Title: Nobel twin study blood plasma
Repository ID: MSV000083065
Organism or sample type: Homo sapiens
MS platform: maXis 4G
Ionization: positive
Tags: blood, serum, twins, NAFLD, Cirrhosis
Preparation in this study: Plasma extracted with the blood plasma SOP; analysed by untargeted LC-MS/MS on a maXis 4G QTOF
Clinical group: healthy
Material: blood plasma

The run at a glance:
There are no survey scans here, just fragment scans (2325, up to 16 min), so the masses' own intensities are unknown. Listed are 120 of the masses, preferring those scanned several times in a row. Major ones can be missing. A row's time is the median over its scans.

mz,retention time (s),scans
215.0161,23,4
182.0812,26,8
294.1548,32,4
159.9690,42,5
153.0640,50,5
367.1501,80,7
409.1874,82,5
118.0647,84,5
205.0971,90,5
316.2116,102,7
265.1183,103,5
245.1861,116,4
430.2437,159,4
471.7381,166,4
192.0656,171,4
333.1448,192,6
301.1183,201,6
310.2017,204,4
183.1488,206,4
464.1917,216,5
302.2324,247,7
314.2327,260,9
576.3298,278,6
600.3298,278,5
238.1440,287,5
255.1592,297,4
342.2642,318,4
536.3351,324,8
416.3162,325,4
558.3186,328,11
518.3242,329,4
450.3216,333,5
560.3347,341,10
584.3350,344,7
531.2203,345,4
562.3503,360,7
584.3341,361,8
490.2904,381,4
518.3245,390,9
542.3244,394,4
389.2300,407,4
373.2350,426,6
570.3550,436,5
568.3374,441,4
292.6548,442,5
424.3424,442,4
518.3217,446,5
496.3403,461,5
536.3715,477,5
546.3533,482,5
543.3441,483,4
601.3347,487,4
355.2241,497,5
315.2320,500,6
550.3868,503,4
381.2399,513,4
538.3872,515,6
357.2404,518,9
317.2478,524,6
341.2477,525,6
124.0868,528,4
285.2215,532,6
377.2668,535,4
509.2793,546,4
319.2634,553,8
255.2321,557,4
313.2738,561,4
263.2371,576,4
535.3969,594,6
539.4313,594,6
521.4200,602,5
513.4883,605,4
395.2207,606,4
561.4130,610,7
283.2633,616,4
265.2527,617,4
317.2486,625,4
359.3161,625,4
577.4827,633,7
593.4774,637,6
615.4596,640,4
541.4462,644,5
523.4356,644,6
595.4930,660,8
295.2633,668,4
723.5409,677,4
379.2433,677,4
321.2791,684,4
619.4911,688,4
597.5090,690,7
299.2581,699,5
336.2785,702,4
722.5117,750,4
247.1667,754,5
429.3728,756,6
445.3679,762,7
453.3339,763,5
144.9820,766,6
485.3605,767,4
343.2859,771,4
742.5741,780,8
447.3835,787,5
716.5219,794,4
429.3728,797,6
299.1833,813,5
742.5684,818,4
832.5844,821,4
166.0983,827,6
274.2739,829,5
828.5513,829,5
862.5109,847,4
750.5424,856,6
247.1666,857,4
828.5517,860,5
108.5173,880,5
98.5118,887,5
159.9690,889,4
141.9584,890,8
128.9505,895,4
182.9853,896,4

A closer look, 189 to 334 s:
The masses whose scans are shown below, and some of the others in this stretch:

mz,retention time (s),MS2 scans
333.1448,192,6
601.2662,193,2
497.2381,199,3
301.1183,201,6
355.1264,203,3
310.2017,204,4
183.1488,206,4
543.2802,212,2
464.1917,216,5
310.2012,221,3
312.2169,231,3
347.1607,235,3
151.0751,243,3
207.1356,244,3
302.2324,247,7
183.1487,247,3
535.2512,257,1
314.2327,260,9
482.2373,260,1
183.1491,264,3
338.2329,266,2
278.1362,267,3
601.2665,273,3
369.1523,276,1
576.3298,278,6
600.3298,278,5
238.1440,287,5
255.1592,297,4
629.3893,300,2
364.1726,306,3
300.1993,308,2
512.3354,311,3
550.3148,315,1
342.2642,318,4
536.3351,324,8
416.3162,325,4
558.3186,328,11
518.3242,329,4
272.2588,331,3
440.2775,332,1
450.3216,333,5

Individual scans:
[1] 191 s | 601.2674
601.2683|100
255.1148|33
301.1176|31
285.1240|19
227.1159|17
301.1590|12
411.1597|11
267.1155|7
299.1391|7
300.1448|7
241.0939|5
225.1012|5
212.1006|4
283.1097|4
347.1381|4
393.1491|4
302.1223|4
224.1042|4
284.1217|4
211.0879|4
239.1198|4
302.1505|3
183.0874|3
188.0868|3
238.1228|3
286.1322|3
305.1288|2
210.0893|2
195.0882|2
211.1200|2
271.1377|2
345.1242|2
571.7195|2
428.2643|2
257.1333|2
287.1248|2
C33H37N4O7+; most likely C33H36N4O7 as [M+H]+. No structure assigned. Estimated probability 0.93.
Fragment ions:
183.0874 = C7H11N4O2+
195.0882 = C8H11N4O2+
224.1042 = C12H16O4+•
225.1012 = C14H13N2O+
238.1228 = C16H16NO+
241.0939 = C11H15NO5+•
257.1333 = C8H21N2O7+
267.1155 = C21H15+
283.1097 = C19H13N3+•
285.1240 = C16H17N2O3+
286.1322 = C19H16N3+
299.1391 = C17H19N2O3+
300.1448 = C14H22NO6+
301.1176 = C16H17N2O4+
301.1590 = C22H21O+
305.1288 = C19H17N2O2+
345.1242 = C21H17N2O3+
347.1381 = C21H19N2O3+
393.1491 = C27H21O3+
411.1597 = C27H23O4+
601.2683 = C33H37N4O7+ (precursor)

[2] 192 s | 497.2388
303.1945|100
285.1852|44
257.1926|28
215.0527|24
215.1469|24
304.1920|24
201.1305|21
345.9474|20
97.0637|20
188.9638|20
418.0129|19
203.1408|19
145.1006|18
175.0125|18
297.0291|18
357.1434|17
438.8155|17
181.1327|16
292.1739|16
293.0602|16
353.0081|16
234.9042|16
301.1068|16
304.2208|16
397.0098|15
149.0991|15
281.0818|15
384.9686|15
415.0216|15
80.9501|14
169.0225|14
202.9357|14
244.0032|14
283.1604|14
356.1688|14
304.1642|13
Tentative composition C25H37O10+. A better scan would help confirm this. Much of the strong signal is not assigned to this ion.

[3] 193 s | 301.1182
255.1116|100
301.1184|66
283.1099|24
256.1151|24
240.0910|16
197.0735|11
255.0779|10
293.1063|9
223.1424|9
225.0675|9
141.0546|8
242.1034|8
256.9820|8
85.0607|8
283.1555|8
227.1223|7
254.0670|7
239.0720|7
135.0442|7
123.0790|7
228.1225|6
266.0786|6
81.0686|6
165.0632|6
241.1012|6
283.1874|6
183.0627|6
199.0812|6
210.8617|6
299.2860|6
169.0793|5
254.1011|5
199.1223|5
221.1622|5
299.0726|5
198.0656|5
Ion formula C16H17N2O4+; adduct and structure open. Estimated probability 0.96.
Fragment ions:
135.0442 = C8H7O2+
141.0546 = C7H9O3+
199.1223 = C13H15N2+
255.1116 = C15H15N2O2+ (loss of CH2O2)
301.1184 = C16H17N2O4+ (precursor)

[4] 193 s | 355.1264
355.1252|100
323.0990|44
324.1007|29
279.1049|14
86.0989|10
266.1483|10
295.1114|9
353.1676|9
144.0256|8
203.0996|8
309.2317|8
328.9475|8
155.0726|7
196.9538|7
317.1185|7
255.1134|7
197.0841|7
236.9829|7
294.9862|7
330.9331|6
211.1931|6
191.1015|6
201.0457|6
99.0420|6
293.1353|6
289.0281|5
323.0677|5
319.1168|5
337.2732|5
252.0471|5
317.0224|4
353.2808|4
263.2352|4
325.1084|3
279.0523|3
Tentative composition C17H20N2NaO5+. A better scan would help confirm this.

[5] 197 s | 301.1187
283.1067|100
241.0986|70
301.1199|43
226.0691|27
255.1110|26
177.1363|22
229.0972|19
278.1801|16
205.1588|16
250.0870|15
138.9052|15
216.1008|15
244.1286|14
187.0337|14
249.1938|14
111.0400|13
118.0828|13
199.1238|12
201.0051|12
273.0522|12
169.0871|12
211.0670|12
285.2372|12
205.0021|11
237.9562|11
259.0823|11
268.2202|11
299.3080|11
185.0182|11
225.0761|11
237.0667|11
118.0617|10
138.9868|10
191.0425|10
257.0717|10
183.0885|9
C16H17N2O4+; most likely C16H16N2O4 as [M+H]+. No structure assigned.

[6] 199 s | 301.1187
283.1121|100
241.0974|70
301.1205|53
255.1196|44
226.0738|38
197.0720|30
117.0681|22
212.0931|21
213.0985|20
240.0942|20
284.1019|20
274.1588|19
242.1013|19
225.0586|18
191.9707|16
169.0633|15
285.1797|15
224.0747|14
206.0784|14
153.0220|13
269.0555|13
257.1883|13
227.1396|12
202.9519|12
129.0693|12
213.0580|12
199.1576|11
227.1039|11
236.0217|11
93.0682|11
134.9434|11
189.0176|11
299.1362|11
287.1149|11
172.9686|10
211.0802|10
Mass differences fit C2H4O2 to 241.0974. Low-mass fragments fit 129.0693 C10H9+.

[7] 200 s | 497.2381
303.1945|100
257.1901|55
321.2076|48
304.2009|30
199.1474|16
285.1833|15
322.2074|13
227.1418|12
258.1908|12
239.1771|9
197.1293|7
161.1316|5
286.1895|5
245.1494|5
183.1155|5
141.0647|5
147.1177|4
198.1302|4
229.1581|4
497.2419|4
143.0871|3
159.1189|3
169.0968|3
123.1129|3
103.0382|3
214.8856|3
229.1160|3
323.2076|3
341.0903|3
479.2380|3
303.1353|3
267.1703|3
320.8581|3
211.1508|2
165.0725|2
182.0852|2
Ion formula C25H37O10+; adduct and structure open. A better scan would help confirm this. Estimated probability 0.94.
Fragment ions:
161.1316 = C12H17+
199.1474 = C15H19+
227.1418 = C16H19O+
229.1581 = C16H21O+
257.1901 = C18H25O+
285.1833 = C19H25O2+
303.1945 = C19H27O3+
497.2419 = C25H37O10+ (precursor)

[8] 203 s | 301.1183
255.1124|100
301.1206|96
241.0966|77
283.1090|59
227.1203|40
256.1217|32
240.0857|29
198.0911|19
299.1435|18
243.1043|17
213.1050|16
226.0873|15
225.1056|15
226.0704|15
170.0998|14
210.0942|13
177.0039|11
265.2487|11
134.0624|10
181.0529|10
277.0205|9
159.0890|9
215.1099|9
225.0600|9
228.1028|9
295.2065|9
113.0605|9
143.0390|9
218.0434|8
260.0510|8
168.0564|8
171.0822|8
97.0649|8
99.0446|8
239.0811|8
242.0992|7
Mass differences fit CH2O2 to 255.1124, C2H4O2 to 241.0966. Low-mass fragments fit 99.0446 C5H7O2+, 97.0649 C6H9O+.

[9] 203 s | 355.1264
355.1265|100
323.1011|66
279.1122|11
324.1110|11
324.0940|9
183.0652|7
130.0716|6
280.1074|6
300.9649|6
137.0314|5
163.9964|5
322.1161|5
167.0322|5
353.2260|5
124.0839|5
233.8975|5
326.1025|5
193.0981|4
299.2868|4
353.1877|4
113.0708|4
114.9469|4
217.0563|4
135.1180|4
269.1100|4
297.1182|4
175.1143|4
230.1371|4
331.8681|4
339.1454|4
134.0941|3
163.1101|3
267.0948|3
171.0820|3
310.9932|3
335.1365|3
C17H20N2NaO5+; most likely C17H20N2O5 as [M+Na]+. No structure assigned. Another ion of the same compound would help confirm this. Estimated probability 0.90.
Fragment ions:
113.0708 = C5H9N2O+
134.0941 = C7H13NNa+
137.0314 = C4H6N2NaO2+
183.0652 = C9H11O4+
267.0948 = C10H16N2NaO5+ (loss of C7H4)
279.1122 = C17H15N2O2+
323.1011 = C16H16N2NaO4+ (loss of CH4O)
355.1265 = C17H20N2NaO5+ (precursor)

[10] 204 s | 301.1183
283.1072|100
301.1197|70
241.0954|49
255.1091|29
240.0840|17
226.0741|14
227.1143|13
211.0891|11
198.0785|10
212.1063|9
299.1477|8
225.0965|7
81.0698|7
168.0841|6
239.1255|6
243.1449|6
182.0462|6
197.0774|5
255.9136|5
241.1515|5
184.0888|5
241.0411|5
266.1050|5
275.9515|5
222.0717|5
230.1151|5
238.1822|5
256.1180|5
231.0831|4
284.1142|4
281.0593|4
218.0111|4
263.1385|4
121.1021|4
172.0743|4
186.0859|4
Mass differences fit H2O to 283.1072. Low-mass fragments fit 81.0698 C6H9+.

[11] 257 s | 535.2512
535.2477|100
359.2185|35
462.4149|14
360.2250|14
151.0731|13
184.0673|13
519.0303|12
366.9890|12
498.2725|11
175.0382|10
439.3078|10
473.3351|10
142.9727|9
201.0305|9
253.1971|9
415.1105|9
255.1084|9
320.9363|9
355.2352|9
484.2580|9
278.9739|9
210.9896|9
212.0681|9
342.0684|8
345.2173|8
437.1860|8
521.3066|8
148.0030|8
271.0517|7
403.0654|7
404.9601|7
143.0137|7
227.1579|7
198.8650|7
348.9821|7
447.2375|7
Tentative composition C26H40NaO10+.

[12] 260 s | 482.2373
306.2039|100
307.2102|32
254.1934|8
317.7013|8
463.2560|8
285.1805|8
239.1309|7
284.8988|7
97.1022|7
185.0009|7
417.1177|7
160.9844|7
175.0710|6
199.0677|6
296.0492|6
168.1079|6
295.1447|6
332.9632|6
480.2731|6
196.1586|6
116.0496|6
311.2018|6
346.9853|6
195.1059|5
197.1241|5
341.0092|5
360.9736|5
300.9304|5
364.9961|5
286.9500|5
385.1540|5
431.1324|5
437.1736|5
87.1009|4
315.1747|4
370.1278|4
Mass differences fit C6H8O6 to 306.2039. Low-mass fragments fit 116.0496 C8H6N+.

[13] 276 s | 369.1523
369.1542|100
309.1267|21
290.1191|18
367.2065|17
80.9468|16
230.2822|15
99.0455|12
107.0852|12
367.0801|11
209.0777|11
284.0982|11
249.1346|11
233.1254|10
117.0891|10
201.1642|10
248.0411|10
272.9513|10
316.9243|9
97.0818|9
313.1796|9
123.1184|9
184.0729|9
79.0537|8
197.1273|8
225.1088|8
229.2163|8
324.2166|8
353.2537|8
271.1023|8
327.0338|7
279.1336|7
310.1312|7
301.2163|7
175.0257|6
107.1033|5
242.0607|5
Low-mass fragments fit 107.0852 C8H11+, 79.0537 C6H7+.

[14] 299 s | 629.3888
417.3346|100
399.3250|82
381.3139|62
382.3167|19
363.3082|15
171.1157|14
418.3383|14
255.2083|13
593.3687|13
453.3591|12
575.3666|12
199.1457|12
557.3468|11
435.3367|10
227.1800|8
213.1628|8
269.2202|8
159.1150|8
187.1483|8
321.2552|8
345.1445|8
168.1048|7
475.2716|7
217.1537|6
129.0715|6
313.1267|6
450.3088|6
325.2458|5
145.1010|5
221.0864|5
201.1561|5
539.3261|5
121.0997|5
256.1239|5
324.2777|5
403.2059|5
C33H57O11+; most likely C33H56O11 as [M+H]+. No structure assigned. Estimated probability 0.91. Class: Steroids and steroid derivatives.
Fragment ions:
145.1010 = C11H13+
171.1157 = C13H15+
187.1483 = C14H19+
213.1628 = C16H21+
227.1800 = C17H23+
313.1267 = C15H21O7+
399.3250 = C27H43O2+
417.3346 = C27H45O3+
557.3468 = C33H49O7+
593.3687 = C33H53O9+ (loss of 2 H2O)

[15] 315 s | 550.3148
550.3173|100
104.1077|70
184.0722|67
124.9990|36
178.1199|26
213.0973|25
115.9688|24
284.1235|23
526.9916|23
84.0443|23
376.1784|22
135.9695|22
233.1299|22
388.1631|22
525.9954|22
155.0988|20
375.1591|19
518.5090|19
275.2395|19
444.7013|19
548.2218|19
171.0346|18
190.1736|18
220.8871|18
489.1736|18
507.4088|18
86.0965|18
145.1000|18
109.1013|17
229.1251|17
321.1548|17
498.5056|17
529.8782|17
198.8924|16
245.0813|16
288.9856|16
Low-mass fragments fit 109.1013 C8H13+, 86.0965 C5H12N+, 84.0443 C4H6NO+. Commonly read as 84.0443 (glutamate or glutamine fragment), though other structures fit.

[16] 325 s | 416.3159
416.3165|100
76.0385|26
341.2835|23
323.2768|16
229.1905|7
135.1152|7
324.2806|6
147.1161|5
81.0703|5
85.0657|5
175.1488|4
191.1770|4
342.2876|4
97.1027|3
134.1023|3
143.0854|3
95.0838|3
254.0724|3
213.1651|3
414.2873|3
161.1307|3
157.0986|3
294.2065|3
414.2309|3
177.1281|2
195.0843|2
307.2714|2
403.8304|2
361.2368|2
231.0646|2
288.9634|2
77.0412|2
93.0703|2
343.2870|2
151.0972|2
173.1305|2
Ion formula C26H42NO3+; adduct and structure open. Estimated probability 1.00. Class: Steroids and steroid derivatives.
Fragment ions:
76.0385 = C2H6NO2+
81.0703 = C6H9+
93.0703 = C7H9+
143.0854 = C11H11+
147.1161 = C11H15+
175.1488 = C13H19+
294.2065 = C17H28NO3+
341.2835 = C24H37O+ (loss of C2H5NO2)
416.3165 = C26H42NO3+ (precursor)

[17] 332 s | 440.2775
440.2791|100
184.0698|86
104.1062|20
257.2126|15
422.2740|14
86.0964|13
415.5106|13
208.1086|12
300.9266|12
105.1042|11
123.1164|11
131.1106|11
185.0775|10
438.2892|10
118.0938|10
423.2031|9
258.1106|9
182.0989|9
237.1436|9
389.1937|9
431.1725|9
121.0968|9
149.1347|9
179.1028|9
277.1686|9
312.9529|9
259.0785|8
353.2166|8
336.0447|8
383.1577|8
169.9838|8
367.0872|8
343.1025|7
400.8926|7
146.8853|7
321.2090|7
Tentative composition C20H43NO7P+.

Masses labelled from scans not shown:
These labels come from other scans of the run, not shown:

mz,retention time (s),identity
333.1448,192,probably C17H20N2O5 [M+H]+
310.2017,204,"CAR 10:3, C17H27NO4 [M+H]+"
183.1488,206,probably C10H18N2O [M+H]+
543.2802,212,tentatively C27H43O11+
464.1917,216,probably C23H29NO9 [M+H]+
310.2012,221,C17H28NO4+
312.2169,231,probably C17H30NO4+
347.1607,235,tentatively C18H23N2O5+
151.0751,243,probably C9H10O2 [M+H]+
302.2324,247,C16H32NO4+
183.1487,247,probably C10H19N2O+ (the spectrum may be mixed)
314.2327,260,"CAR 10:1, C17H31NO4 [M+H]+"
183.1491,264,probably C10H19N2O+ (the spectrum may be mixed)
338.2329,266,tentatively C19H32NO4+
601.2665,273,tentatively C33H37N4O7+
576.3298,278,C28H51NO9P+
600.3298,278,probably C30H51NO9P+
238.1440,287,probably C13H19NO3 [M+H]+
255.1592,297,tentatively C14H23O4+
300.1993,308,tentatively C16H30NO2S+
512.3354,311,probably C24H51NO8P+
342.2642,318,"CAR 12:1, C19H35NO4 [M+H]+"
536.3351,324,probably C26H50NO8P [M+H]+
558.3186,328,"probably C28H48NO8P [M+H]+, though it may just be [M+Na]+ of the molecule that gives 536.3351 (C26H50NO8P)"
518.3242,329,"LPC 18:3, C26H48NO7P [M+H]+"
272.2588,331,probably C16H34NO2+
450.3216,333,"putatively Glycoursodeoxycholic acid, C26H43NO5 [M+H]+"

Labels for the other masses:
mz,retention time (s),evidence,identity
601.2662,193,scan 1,probably C33H36N4O7 [M+H]+
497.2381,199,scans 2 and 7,tentatively C25H37O10+ (the spectrum may be mixed)
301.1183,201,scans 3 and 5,probably C16H16N2O4 [M+H]+
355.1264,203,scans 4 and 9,probably C17H20N2O5 [M+Na]+
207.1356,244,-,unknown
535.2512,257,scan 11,tentatively C26H40NaO10+
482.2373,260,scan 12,unknown
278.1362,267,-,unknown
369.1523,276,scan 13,unknown
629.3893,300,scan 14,probably C33H56O11 [M+H]+
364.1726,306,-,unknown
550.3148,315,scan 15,unknown
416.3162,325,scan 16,C26H42NO3+
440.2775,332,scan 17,tentatively C20H43NO7P+